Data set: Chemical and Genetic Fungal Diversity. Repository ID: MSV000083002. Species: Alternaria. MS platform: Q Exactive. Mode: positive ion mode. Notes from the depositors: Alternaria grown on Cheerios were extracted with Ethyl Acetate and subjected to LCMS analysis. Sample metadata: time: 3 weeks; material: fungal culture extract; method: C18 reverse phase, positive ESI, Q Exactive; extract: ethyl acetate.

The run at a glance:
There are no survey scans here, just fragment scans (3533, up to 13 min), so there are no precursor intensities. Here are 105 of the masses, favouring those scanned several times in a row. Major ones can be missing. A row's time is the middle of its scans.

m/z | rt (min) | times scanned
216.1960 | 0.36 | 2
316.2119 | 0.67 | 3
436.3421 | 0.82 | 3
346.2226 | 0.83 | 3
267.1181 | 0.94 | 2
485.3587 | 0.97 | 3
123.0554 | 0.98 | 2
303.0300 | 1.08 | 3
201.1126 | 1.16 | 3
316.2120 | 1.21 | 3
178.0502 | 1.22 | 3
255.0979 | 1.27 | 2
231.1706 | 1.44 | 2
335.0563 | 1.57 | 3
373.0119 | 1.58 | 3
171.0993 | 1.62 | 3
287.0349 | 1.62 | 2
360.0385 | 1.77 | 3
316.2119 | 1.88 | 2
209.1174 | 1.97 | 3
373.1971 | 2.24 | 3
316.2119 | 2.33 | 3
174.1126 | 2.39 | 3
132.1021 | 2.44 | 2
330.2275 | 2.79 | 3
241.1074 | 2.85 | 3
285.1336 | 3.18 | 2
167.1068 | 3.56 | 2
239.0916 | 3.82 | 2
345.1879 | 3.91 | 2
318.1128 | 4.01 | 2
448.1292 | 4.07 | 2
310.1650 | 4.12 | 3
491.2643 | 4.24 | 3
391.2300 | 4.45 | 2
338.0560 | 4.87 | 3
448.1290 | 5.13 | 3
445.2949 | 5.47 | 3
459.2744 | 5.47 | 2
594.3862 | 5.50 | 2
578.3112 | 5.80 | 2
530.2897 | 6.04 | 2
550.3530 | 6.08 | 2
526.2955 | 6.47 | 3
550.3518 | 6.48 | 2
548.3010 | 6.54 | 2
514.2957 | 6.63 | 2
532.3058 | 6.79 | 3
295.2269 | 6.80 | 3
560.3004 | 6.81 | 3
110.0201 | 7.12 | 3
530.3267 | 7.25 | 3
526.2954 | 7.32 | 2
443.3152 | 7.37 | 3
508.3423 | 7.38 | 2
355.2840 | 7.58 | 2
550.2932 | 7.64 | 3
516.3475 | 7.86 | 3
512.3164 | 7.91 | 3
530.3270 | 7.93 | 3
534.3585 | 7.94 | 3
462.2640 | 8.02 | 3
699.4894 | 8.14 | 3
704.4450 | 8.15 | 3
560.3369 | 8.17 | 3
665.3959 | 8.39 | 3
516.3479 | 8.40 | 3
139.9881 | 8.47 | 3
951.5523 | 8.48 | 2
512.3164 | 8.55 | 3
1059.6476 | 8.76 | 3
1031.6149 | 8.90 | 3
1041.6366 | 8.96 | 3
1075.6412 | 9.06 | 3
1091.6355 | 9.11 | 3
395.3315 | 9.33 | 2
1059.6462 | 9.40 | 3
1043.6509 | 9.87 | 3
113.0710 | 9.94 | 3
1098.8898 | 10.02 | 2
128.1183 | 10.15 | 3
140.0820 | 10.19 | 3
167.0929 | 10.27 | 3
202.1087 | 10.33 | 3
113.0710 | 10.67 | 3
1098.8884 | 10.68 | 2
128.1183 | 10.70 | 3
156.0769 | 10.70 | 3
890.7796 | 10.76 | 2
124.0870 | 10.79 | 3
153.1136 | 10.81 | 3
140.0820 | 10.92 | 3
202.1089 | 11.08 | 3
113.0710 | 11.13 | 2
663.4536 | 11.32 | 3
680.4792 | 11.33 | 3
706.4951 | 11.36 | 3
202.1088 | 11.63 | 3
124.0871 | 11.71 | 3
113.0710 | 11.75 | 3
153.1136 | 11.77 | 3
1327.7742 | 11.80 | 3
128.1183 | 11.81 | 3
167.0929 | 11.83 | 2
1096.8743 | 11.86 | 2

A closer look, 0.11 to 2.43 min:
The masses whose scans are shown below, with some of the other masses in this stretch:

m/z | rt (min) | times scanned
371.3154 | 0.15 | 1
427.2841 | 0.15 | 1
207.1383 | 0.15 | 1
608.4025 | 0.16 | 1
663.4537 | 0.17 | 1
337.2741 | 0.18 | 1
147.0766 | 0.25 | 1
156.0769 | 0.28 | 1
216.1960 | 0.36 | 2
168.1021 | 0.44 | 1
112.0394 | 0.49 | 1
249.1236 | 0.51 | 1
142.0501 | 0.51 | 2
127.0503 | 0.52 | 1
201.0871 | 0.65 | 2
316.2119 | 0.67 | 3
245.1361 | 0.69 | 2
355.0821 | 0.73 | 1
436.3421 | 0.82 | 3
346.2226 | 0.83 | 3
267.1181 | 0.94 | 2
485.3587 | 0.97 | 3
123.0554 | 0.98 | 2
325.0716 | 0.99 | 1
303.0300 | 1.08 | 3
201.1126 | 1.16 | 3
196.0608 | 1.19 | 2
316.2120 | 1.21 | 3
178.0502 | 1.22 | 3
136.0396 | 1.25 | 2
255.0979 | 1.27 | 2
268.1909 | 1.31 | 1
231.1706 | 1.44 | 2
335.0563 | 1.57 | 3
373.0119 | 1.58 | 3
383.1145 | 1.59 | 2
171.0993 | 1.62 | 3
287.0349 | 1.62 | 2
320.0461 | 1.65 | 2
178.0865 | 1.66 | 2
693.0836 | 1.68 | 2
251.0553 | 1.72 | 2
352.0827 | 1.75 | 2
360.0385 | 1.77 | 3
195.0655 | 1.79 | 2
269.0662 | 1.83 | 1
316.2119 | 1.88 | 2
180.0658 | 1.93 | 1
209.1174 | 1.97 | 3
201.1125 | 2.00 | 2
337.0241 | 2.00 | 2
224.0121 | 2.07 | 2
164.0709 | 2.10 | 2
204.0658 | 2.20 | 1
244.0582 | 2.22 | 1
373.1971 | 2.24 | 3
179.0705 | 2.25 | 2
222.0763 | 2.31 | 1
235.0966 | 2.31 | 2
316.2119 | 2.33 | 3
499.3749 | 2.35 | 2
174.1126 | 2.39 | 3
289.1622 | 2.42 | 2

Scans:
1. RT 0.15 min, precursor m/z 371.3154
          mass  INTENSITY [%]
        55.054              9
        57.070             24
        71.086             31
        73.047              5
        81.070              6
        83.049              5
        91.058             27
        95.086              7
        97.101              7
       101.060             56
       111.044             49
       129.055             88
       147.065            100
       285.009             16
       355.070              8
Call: C22H42O4, [M+H]+: Di(2-ethylhexyl) adipate or an isomer (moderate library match). CCCCC(CC)COC(=O)CCCCC(=O)OCC(CC)CCCC.
Peak formulas, by exact mass:
  m/z 55.054 C4H7+
  m/z 57.070 C4H9+
  m/z 71.086 C5H11+
  m/z 83.049 C5H7O+
  m/z 101.060 C5H9O2+
  m/z 111.044 C6H7O2+
  m/z 129.055 C6H9O3+
  m/z 147.065 C6H11O4+

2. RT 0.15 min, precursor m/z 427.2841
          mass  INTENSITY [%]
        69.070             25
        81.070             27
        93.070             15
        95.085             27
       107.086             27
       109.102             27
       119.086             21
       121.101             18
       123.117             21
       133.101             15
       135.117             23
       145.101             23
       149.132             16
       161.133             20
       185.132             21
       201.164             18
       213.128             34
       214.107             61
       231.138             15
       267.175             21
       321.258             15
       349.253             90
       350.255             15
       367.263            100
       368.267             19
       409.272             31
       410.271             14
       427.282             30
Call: The ion is C27H39O4+.
Peak formulas, by exact mass:
  m/z 69.070 C5H9+
  m/z 81.070 C6H9+
  m/z 93.070 C7H9+
  m/z 95.085 C7H11+
  m/z 107.086 C8H11+
  m/z 109.102 C8H13+
  m/z 119.086 C9H11+
  m/z 123.117 C9H15+
  m/z 133.101 C10H13+
  m/z 135.117 C10H15+
  m/z 145.101 C11H13+
  m/z 149.132 C11H17+
  m/z 161.133 C12H17+
  m/z 185.132 C14H17+
  m/z 201.164 C15H21+
  m/z 213.128 C15H17O+
  m/z 231.138 C15H19O2+ (C12H20O2 lost)
  m/z 267.175 C19H23O+ (C8H16O3 lost)
  m/z 321.258 C24H33+ (C3H6O4 lost)
  m/z 349.253 C25H33O+ (C2H6O3 lost)
  m/z 367.263 C25H35O2+ (C2H4O2 lost)
  m/z 427.282 C27H39O4+ (precursor)

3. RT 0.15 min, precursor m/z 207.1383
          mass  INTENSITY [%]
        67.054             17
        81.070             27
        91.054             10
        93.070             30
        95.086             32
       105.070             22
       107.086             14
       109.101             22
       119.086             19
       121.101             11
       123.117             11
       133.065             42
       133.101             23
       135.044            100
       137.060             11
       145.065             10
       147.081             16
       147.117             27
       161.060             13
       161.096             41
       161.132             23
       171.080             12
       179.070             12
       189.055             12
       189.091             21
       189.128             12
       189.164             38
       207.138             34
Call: The ion is C13H19O2+.
Peak formulas, by exact mass:
  m/z 67.054 C5H7+ (C8H12O2 lost)
  m/z 81.070 C6H9+ (C7H10O2 lost)
  m/z 91.054 C7H7+ (C6H12O2 lost)
  m/z 93.070 C7H9+ (C6H10O2 lost)
  m/z 95.086 C7H11+ (C6H8O2 lost)
  m/z 105.070 C8H9+ (C5H10O2 lost)
  m/z 107.086 C8H11+ (C5H8O2 lost)
  m/z 109.101 C8H13+ (C5H6O2 lost)
  m/z 119.086 C9H11+ (C4H8O2 lost)
  m/z 123.117 C9H15+ (C4H4O2 lost)
  m/z 133.065 C9H9O+ (C4H10O lost)
  m/z 133.101 C10H13+ (C3H6O2 lost)
  m/z 135.044 C8H7O2+ (C5H12 lost)
  m/z 137.060 C8H9O2+ (C5H10 lost)
  m/z 145.065 C10H9O+
  m/z 147.081 C10H11O+ (C3H8O lost)
  m/z 147.117 C11H15+ (C2H4O2 lost)
  m/z 161.096 C11H13O+ (C2H6O lost)
  m/z 161.132 C12H17+ (CH2O2 lost)
  m/z 189.128 C13H17O+ (H2O lost)
  m/z 207.138 C13H19O2+ (precursor)

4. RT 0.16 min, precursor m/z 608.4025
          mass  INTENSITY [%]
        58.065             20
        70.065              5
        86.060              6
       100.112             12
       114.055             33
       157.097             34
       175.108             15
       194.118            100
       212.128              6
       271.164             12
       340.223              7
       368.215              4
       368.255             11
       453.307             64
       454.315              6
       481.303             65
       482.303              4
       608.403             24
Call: Likely formula C31H53N5O7 ([M+H]+, ion C31H54N5O7+). Class: Peptidomimetics.
Structure candidates for C31H53N5O7 [M+H]+, most likely first:
  0.07 CCC(C)C1NC(=O)C2CCCN2C(=O)C(C(C)CC)OC(=O)CCNC(=O)C(C)N(C)C(=O)C(C(C)CC)N(C)C1=O
  0.06 CCC(C)C1N=C(O)C2CCCN2C(=O)C(CC(C)C)OC(=O)CCN=C(O)C(C)N(C)C(=O)C(C(C)CC)N(C)C1=O
  0.87 none of these
Peak formulas, by exact mass:
  m/z 58.065 C3H8N+
  m/z 70.065 C4H8N+
  m/z 86.060 C4H8NO+
  m/z 100.112 C6H14N+
  m/z 114.055 C5H8NO2+
  m/z 157.097 C7H13N2O2+
  m/z 175.108 C7H15N2O3+
  m/z 194.118 C11H16NO2+
  m/z 212.128 C11H18NO3+
  m/z 271.164 C11H21N5O3+•
  m/z 340.223 C17H30N3O4+
  m/z 368.215 C13H30N5O7+
  m/z 368.255 C19H34N3O4+
  m/z 453.307 C23H41N4O5+ (C8H13NO2 lost)
  m/z 481.303 C24H41N4O6+ (C7H13NO lost)
  m/z 608.403 C31H54N5O7+ (precursor)

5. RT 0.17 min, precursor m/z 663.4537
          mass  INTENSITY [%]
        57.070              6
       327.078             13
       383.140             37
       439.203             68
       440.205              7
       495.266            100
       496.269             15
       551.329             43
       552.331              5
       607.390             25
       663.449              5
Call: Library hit: Tris(2,4-di-tert-butylphenyl)phosphate; C42H63O4P; [M+H]+; CC(C)(C)c1ccc(OP(=O)(Oc2ccc(C(C)(C)C)cc2C(C)(C)C)Oc2ccc(C(C)(C)C)cc2C(C)(C)C)c(C(C)(C)C)c1.
Peak formulas, by exact mass:
  m/z 327.078 C18H16O4P+
  m/z 383.140 C22H24O4P+
  m/z 439.203 C26H32O4P+
  m/z 495.266 C30H40O4P+ (C12H24 lost)
  m/z 551.329 C34H48O4P+ (C8H16 lost)
  m/z 607.390 C38H56O4P+ (C4H8 lost)
  m/z 663.449 C42H64O4P+ (precursor)

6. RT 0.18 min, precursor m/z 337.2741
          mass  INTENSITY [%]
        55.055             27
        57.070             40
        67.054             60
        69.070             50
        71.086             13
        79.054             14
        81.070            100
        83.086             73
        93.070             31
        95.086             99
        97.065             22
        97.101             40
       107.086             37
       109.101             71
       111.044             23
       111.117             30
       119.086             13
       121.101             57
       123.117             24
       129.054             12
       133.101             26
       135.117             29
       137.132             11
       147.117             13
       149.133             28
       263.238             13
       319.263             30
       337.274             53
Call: The ion is C21H37O3+.
Peak formulas, by exact mass:
  m/z 55.055 C4H7+
  m/z 57.070 C4H9+
  m/z 67.054 C5H7+
  m/z 69.070 C5H9+
  m/z 71.086 C5H11+
  m/z 79.054 C6H7+
  m/z 81.070 C6H9+
  m/z 83.086 C6H11+
  m/z 93.070 C7H9+
  m/z 95.086 C7H11+
  m/z 97.065 C6H9O+
  m/z 97.101 C7H13+
  m/z 107.086 C8H11+
  m/z 109.101 C8H13+
  m/z 111.044 C6H7O2+
  m/z 111.117 C8H15+
  m/z 119.086 C9H11+
  m/z 123.117 C9H15+
  m/z 129.054 C6H9O3+
  m/z 133.101 C10H13+
  m/z 135.117 C10H15+
  m/z 137.132 C10H17+
  m/z 147.117 C11H15+ (C10H22O3 lost)
  m/z 149.133 C11H17+ (C10H20O3 lost)
  m/z 263.238 C18H31O+ (C3H6O2 lost)
  m/z 319.263 C21H35O2+ (H2O lost)
  m/z 337.274 C21H37O3+ (precursor)

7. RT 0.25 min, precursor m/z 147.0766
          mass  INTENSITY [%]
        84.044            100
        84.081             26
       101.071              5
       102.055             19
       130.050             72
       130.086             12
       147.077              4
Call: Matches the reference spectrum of Glutamine. Formula C5H10N2O3, ion [M+H]+, structure N=C(O)CCC(N)C(=O)O.
Peak formulas, by exact mass:
  m/z 84.044 C4H6NO+ (CH5NO2 lost)
  m/z 101.071 C4H9N2O+ (CH2O2 lost)
  m/z 102.055 C4H8NO2+ (CH3NO lost)
  m/z 130.050 C5H8NO3+ (NH3 lost)
  m/z 147.077 C5H11N2O3+ (precursor)

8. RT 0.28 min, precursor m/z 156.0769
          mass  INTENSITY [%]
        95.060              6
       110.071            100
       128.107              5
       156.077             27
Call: Likely formula C6H9N3O2 ([M+H]+, ion C6H10N3O2+).
Structure candidates for C6H9N3O2 [M+H]+, most likely first:
  0.47 histidine, NC(Cc1c[nH]cn1)C(=O)O
  0.53 none of these
Peak formulas, by exact mass:
  m/z 95.060 C5H7N2+ (CH3NO2 lost)
  m/z 110.071 C5H8N3+ (CH2O2 lost)
  m/z 156.077 C6H10N3O2+ (precursor)

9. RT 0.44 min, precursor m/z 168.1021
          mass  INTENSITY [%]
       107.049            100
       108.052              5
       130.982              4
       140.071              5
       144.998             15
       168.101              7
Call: The ion is C9H14NO2+.
Peak formulas, by exact mass:
  m/z 107.049 C7H7O+ (C2H7NO lost)
  m/z 140.071 C7H10NO2+ (C2H4 lost)
  m/z 168.101 C9H14NO2+ (precursor)

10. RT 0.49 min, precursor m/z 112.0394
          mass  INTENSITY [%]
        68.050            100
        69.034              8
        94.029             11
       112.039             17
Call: The ion is C5H6NO2+.
Peak formulas, by exact mass:
  m/z 68.050 C4H6N+ (CO2 lost)
  m/z 69.034 C4H5O+ (HNCO lost)
  m/z 94.029 C5H4NO+ (H2O lost)
  m/z 112.039 C5H6NO2+ (precursor)

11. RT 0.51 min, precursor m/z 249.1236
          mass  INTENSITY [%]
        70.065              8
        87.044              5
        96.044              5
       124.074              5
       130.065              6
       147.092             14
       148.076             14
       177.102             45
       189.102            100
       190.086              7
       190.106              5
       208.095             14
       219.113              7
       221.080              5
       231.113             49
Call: Likely formula C13H16N2O3 ([M+H]+, ion C13H17N2O3+).
Peak formulas, by exact mass:
  m/z 70.065 C4H8N+ (C9H9NO3 lost)
  m/z 87.044 C4H7O2+ (C9H10N2O lost)
  m/z 96.044 C5H6NO+ (C8H11NO2 lost)
  m/z 130.065 C9H8N+ (C4H9NO3 lost)
  m/z 147.092 C9H11N2+ (C4H6O3 lost)
  m/z 148.076 C9H10NO+ (C4H7NO2 lost)
  m/z 177.102 C10H13N2O+ (C3H4O2 lost)
  m/z 189.102 C11H13N2O+ (C2H4O2 lost)
  m/z 190.086 C11H12NO2+ (C2H5NO lost)
  m/z 219.113 C12H15N2O2+ (CH2O lost)
  m/z 231.113 C13H15N2O2+ (H2O lost)

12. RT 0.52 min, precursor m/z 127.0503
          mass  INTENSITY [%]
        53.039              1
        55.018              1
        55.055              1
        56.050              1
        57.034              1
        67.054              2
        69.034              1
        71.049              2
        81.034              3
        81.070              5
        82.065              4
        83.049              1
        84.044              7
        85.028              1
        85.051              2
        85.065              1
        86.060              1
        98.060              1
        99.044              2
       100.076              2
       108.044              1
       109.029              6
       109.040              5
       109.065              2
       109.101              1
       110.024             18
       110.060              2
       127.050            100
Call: Likely formula C5H6N2O2 ([M+H]+, ion C5H7N2O2+).
Structure candidates for C5H6N2O2 [M+H]+, most likely first:
  0.15 Thymine, Cc1cnc(O)nc1O
  0.85 none of these
Peak formulas, by exact mass:
  m/z 53.039 C4H5+ (CH2N2O2 lost)
  m/z 55.018 C3H3O+ (C2H4N2O lost)
  m/z 55.055 C4H7+ (CN2O2 lost)
  m/z 56.050 C3H6N+ (C2HNO2 lost)
  m/z 57.034 C3H5O+ (C2H2N2O lost)
  m/z 69.034 C4H5O+ (CH2N2O lost)
  m/z 71.049 C4H7O+ (CN2O lost)
  m/z 84.044 C4H6NO+ (HNCO lost)
  m/z 85.028 C4H5O2+ (CH2N2 lost)
  m/z 109.040 C5H5N2O+ (H2O lost)
  m/z 110.024 C5H4NO2+ (NH3 lost)
  m/z 127.050 C5H7N2O2+ (precursor)

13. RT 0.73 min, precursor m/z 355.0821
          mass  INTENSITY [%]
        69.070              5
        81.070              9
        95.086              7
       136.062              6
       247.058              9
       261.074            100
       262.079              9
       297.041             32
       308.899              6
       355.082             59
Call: Candidate ion formulas, none certain: C20H19O2S2+, score 0.20. By mass alone: 136.062 C5H6N5+, 95.086 C7H11+, 81.070 C6H9+, 69.070 C5H9+.

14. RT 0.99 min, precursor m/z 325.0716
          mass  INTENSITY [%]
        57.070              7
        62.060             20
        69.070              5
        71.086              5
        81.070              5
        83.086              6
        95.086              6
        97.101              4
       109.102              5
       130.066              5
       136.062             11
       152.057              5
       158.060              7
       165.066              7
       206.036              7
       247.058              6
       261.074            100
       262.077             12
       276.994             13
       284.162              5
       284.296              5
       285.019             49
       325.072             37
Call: By mass alone: 136.062 C5H6N5+, 95.086 C7H11+, 83.086 C6H11+, 81.070 C6H9+, 71.086 C5H11+, 62.060 C2H8NO+, 57.070 C4H9+.

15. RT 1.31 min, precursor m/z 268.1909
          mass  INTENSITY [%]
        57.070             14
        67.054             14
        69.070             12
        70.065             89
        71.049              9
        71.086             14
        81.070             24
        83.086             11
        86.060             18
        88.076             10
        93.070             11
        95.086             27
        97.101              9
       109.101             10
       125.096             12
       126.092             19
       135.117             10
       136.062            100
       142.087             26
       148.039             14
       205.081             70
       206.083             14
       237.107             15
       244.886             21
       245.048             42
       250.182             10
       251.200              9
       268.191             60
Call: The ion is C15H26NO3+.
Peak formulas, by exact mass:
  m/z 57.070 C4H9+
  m/z 67.054 C5H7+
  m/z 69.070 C5H9+ (C10H17NO3 lost)
  m/z 70.065 C4H8N+ (C11H18O3 lost)
  m/z 71.049 C4H7O+ (C11H19NO2 lost)
  m/z 71.086 C5H11+ (C10H15NO3 lost)
  m/z 81.070 C6H9+ (C9H17NO3 lost)
  m/z 83.086 C6H11+ (C9H15NO3 lost)
  m/z 86.060 C4H8NO+ (C11H18O2 lost)
  m/z 88.076 C4H10NO+ (C11H16O2 lost)
  m/z 93.070 C7H9+ (C8H17NO3 lost)
  m/z 95.086 C7H11+ (C8H15NO3 lost)
  m/z 97.101 C7H13+ (C8H13NO3 lost)
  m/z 109.101 C8H13+ (C7H13NO3 lost)
  m/z 125.096 C8H13O+ (C7H13NO2 lost)
  m/z 126.092 C7H12NO+ (C8H14O2 lost)
  m/z 135.117 C10H15+ (C5H11NO3 lost)
  m/z 142.087 C7H12NO2+ (C8H14O lost)
  m/z 268.191 C15H26NO3+ (precursor)

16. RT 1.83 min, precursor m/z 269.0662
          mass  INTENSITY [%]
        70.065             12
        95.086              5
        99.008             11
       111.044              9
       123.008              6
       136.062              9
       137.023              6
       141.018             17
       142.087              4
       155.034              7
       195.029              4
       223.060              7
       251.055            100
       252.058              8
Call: Level 4: C12H12O7 | [M+H]+.
Peak formulas, by exact mass:
  m/z 99.008 C4H3O3+ (C8H10O4 lost)
  m/z 111.044 C6H7O2+ (C6H6O5 lost)
  m/z 137.023 C7H5O3+ (C5H8O4 lost)
  m/z 141.018 C6H5O4+ (C6H8O3 lost)
  m/z 155.034 C7H7O4+ (C5H6O3 lost)
  m/z 195.029 C9H7O5+ (C3H6O2 lost)
  m/z 223.060 C11H11O5+ (CH2O2 lost)
  m/z 251.055 C12H11O6+ (H2O lost)

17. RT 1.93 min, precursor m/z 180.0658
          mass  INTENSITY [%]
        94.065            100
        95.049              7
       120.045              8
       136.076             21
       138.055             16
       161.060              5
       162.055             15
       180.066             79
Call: Tentative: 4-Acetamidobenzoic acid (C9H9NO3, [M+H]+), CC(=O)Nc1ccc(C(=O)O)cc1, or a close isomer.
Peak formulas, by exact mass:
  m/z 94.065 C6H8N+ (C3H2O3 lost)
  m/z 120.045 C7H6NO+ (C2H4O2 lost)
  m/z 136.076 C8H10NO+ (CO2 lost)
  m/z 138.055 C7H8NO2+ (C2H2O lost)
  m/z 162.055 C9H8NO2+ (H2O lost)
  m/z 180.066 C9H10NO3+ (precursor)

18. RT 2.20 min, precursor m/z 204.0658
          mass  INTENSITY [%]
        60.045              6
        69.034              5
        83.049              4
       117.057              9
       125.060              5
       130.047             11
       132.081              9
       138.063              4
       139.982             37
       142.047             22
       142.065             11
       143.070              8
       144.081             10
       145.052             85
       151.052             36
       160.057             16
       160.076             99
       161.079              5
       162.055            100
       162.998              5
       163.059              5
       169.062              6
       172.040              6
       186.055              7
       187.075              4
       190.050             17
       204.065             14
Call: The ion is C11H10NO3+.
Peak formulas, by exact mass:
  m/z 69.034 C4H5O+ (C7H5NO2 lost)
  m/z 83.049 C5H7O+ (C6H3NO2 lost)
  m/z 132.081 C9H10N+ (C2O3 lost)
  m/z 142.065 C10H8N+ (CH2O3 lost)
  m/z 145.052 C9H7NO+•
  m/z 160.076 C10H10NO+ (CO2 lost)
  m/z 162.055 C9H8NO2+ (C2H2O lost)
  m/z 172.040 C10H6NO2+ (CH4O lost)
  m/z 186.055 C11H8NO2+ (H2O lost)
  m/z 190.050 C10H8NO3+ (CH2 lost)
  m/z 204.065 C11H10NO3+ (precursor)

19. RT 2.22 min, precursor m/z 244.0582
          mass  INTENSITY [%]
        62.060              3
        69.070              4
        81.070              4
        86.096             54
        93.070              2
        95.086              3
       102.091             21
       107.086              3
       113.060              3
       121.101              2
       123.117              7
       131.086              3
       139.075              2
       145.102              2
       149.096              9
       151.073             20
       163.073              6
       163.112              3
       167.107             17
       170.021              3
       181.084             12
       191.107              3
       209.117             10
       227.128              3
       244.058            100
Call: Ion formula probably C11H11NNaO4+. This ion alone may not settle the call. Some main peaks are unassigned, so the spectrum may be mixed.

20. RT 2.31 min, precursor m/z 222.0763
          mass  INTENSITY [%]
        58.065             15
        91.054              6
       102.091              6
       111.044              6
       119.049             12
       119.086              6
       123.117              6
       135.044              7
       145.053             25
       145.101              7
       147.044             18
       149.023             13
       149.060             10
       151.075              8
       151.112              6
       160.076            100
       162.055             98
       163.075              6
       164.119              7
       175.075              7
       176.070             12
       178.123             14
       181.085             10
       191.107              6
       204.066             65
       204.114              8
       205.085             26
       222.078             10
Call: Likely formula C11H11NO4 ([M+H]+, ion C11H12NO4+).
Peak formulas, by exact mass:
  m/z 58.065 C3H8N+ (C8H4O4 lost)
  m/z 91.054 C7H7+ (C4H5NO4 lost)
  m/z 111.044 C6H7O2+ (C5H5NO2 lost)
  m/z 119.049 C8H7O+ (C3H5NO3 lost)
  m/z 119.086 C9H11+ (C2HNO4 lost)
  m/z 135.044 C8H7O2+ (C3H5NO2 lost)
  m/z 145.053 C9H7NO+•
  m/z 147.044 C9H7O2+ (C2H5NO2 lost)
  m/z 149.023 C8H5O3+ (C3H7NO lost)
  m/z 149.060 C9H9O2+ (C2H3NO2 lost)
  m/z 151.075 C9H11O2+ (C2HNO2 lost)
  m/z 160.076 C10H10NO+ (CH2O3 lost)
  m/z 162.055 C9H8NO2+ (C2H4O2 lost)
  m/z 163.075 C10H11O2+ (CHNO2 lost)
  m/z 176.070 C10H10NO2+ (CH2O2 lost)
  m/z 204.066 C11H10NO3+ (H2O lost)
  m/z 222.078 C11H12NO4+ (precursor)

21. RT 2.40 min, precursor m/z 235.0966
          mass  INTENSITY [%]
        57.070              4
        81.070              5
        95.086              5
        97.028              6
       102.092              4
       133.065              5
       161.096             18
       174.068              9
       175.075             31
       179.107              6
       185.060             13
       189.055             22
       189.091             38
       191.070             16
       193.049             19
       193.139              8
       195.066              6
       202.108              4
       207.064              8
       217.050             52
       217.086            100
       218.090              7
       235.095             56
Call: Likely formula C13H14O4 ([M+H]+, ion C13H15O4+).
Peak formulas, by exact mass:
  m/z 57.070 C4H9+ (C9H6O4 lost)
  m/z 81.070 C6H9+ (C7H6O4 lost)
  m/z 95.086 C7H11+ (C6H4O4 lost)
  m/z 97.028 C5H5O2+ (C8H10O2 lost)
  m/z 133.065 C9H9O+ (C4H6O3 lost)
  m/z 161.096 C11H13O+ (C2H2O3 lost)
  m/z 175.075 C11H11O2+ (C2H4O2 lost)
  m/z 179.107 C11H15O2+ (C2O2 lost)
  m/z 185.060 C12H9O2+
  m/z 189.055 C11H9O3+ (C2H6O lost)
  m/z 189.091 C12H13O2+ (CH2O2 lost)
  m/z 191.070 C11H11O3+ (C2H4O lost)
  m/z 193.049 C10H9O4+ (C3H6 lost)
  m/z 195.066 C10H11O4+ (C3H4 lost)
  m/z 207.064 C11H11O4+ (C2H4 lost)
  m/z 217.086 C13H13O3+ (H2O lost)
  m/z 235.095 C13H15O4+ (precursor)

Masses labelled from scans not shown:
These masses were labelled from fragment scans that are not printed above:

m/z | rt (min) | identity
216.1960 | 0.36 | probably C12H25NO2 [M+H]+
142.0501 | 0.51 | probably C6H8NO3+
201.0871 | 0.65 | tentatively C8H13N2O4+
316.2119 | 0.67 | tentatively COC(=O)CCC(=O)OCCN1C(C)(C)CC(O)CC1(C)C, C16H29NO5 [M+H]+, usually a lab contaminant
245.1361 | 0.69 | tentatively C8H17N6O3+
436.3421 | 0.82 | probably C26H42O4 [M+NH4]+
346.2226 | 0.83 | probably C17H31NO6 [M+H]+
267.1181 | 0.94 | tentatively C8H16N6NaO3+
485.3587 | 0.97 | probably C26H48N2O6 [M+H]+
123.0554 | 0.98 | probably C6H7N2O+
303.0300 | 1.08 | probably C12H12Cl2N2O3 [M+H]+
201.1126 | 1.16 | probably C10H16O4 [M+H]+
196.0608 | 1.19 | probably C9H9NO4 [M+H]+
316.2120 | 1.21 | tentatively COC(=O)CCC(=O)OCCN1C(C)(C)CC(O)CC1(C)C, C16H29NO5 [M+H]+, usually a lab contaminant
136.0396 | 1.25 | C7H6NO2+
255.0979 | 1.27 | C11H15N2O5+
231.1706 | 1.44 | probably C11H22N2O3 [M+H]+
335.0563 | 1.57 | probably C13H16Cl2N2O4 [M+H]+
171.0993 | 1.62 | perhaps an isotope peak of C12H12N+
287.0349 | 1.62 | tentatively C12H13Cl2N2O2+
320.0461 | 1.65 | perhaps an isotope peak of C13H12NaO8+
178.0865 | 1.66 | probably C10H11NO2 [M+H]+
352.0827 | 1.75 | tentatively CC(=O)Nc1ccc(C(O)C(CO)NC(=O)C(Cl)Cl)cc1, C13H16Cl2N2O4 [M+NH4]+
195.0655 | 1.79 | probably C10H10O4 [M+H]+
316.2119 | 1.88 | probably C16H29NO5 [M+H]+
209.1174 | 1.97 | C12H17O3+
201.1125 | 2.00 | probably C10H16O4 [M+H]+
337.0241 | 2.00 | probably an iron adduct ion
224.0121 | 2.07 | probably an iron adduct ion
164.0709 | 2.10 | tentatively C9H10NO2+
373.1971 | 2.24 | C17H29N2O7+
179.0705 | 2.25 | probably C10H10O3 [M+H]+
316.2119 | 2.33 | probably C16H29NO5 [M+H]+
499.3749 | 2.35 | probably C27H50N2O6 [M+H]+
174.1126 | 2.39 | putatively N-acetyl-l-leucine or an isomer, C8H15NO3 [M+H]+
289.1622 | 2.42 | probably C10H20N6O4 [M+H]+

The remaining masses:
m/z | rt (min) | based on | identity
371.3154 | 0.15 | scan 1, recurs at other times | tentatively Di(2-ethylhexyl) adipate or an isomer, C22H42O4 [M+H]+, usually a lab contaminant (perhaps background, or a peak's tail)
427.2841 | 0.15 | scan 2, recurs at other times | C27H39O4+ (perhaps background, or a peak's tail)
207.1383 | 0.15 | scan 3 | C13H19O2+
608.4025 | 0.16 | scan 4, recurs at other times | probably C31H53N5O7 [M+H]+ (perhaps background, or a peak's tail)
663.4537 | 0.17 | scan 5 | putatively Tris(2,4-di-tert-butylphenyl)phosphate, C42H63O4P [M+H]+, usually a lab contaminant
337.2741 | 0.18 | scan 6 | C21H37O3+
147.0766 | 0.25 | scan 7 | putatively Glutamine, C5H10N2O3 [M+H]+
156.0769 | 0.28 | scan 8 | probably C6H9N3O2 [M+H]+
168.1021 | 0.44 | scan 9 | C9H14NO2+
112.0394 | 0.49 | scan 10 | C5H6NO2+
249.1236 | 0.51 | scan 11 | probably C13H16N2O3 [M+H]+
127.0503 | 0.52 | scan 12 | probably C5H6N2O2 [M+H]+
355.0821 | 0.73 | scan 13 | not assigned
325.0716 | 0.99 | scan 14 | not assigned
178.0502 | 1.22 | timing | probably [M+H-H2O]+ of the molecule that gives 196.0608 (C9H9NO4)
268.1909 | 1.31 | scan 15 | C15H26NO3+
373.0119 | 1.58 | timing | probably [M+K]+ of the molecule that gives 335.0563 (C13H16Cl2N2O4)
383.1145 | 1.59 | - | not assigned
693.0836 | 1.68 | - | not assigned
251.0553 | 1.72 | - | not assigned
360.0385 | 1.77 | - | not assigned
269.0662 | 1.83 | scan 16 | probably C12H12O7 [M+H]+
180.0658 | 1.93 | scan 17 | tentatively 4-Acetamidobenzoic acid or an isomer, C9H9NO3 [M+H]+
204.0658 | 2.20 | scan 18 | C11H10NO3+
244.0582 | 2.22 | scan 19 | tentatively C11H11NNaO4+ (the spectrum may be mixed)
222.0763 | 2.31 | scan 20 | probably C11H11NO4 [M+H]+
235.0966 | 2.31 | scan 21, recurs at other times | probably C13H14O4 [M+H]+ (perhaps background, or a peak's tail)

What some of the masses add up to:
- At 1.19 min, 2 masses probably come from one molecule, C9H9NO4: 196.0608 [M+H]+ and 178.0502 [M+H-H2O]+.
- At 1.57 min, 2 masses probably come from one molecule, C13H16Cl2N2O4: 335.0563 [M+H]+ and 373.0119 [M+K]+.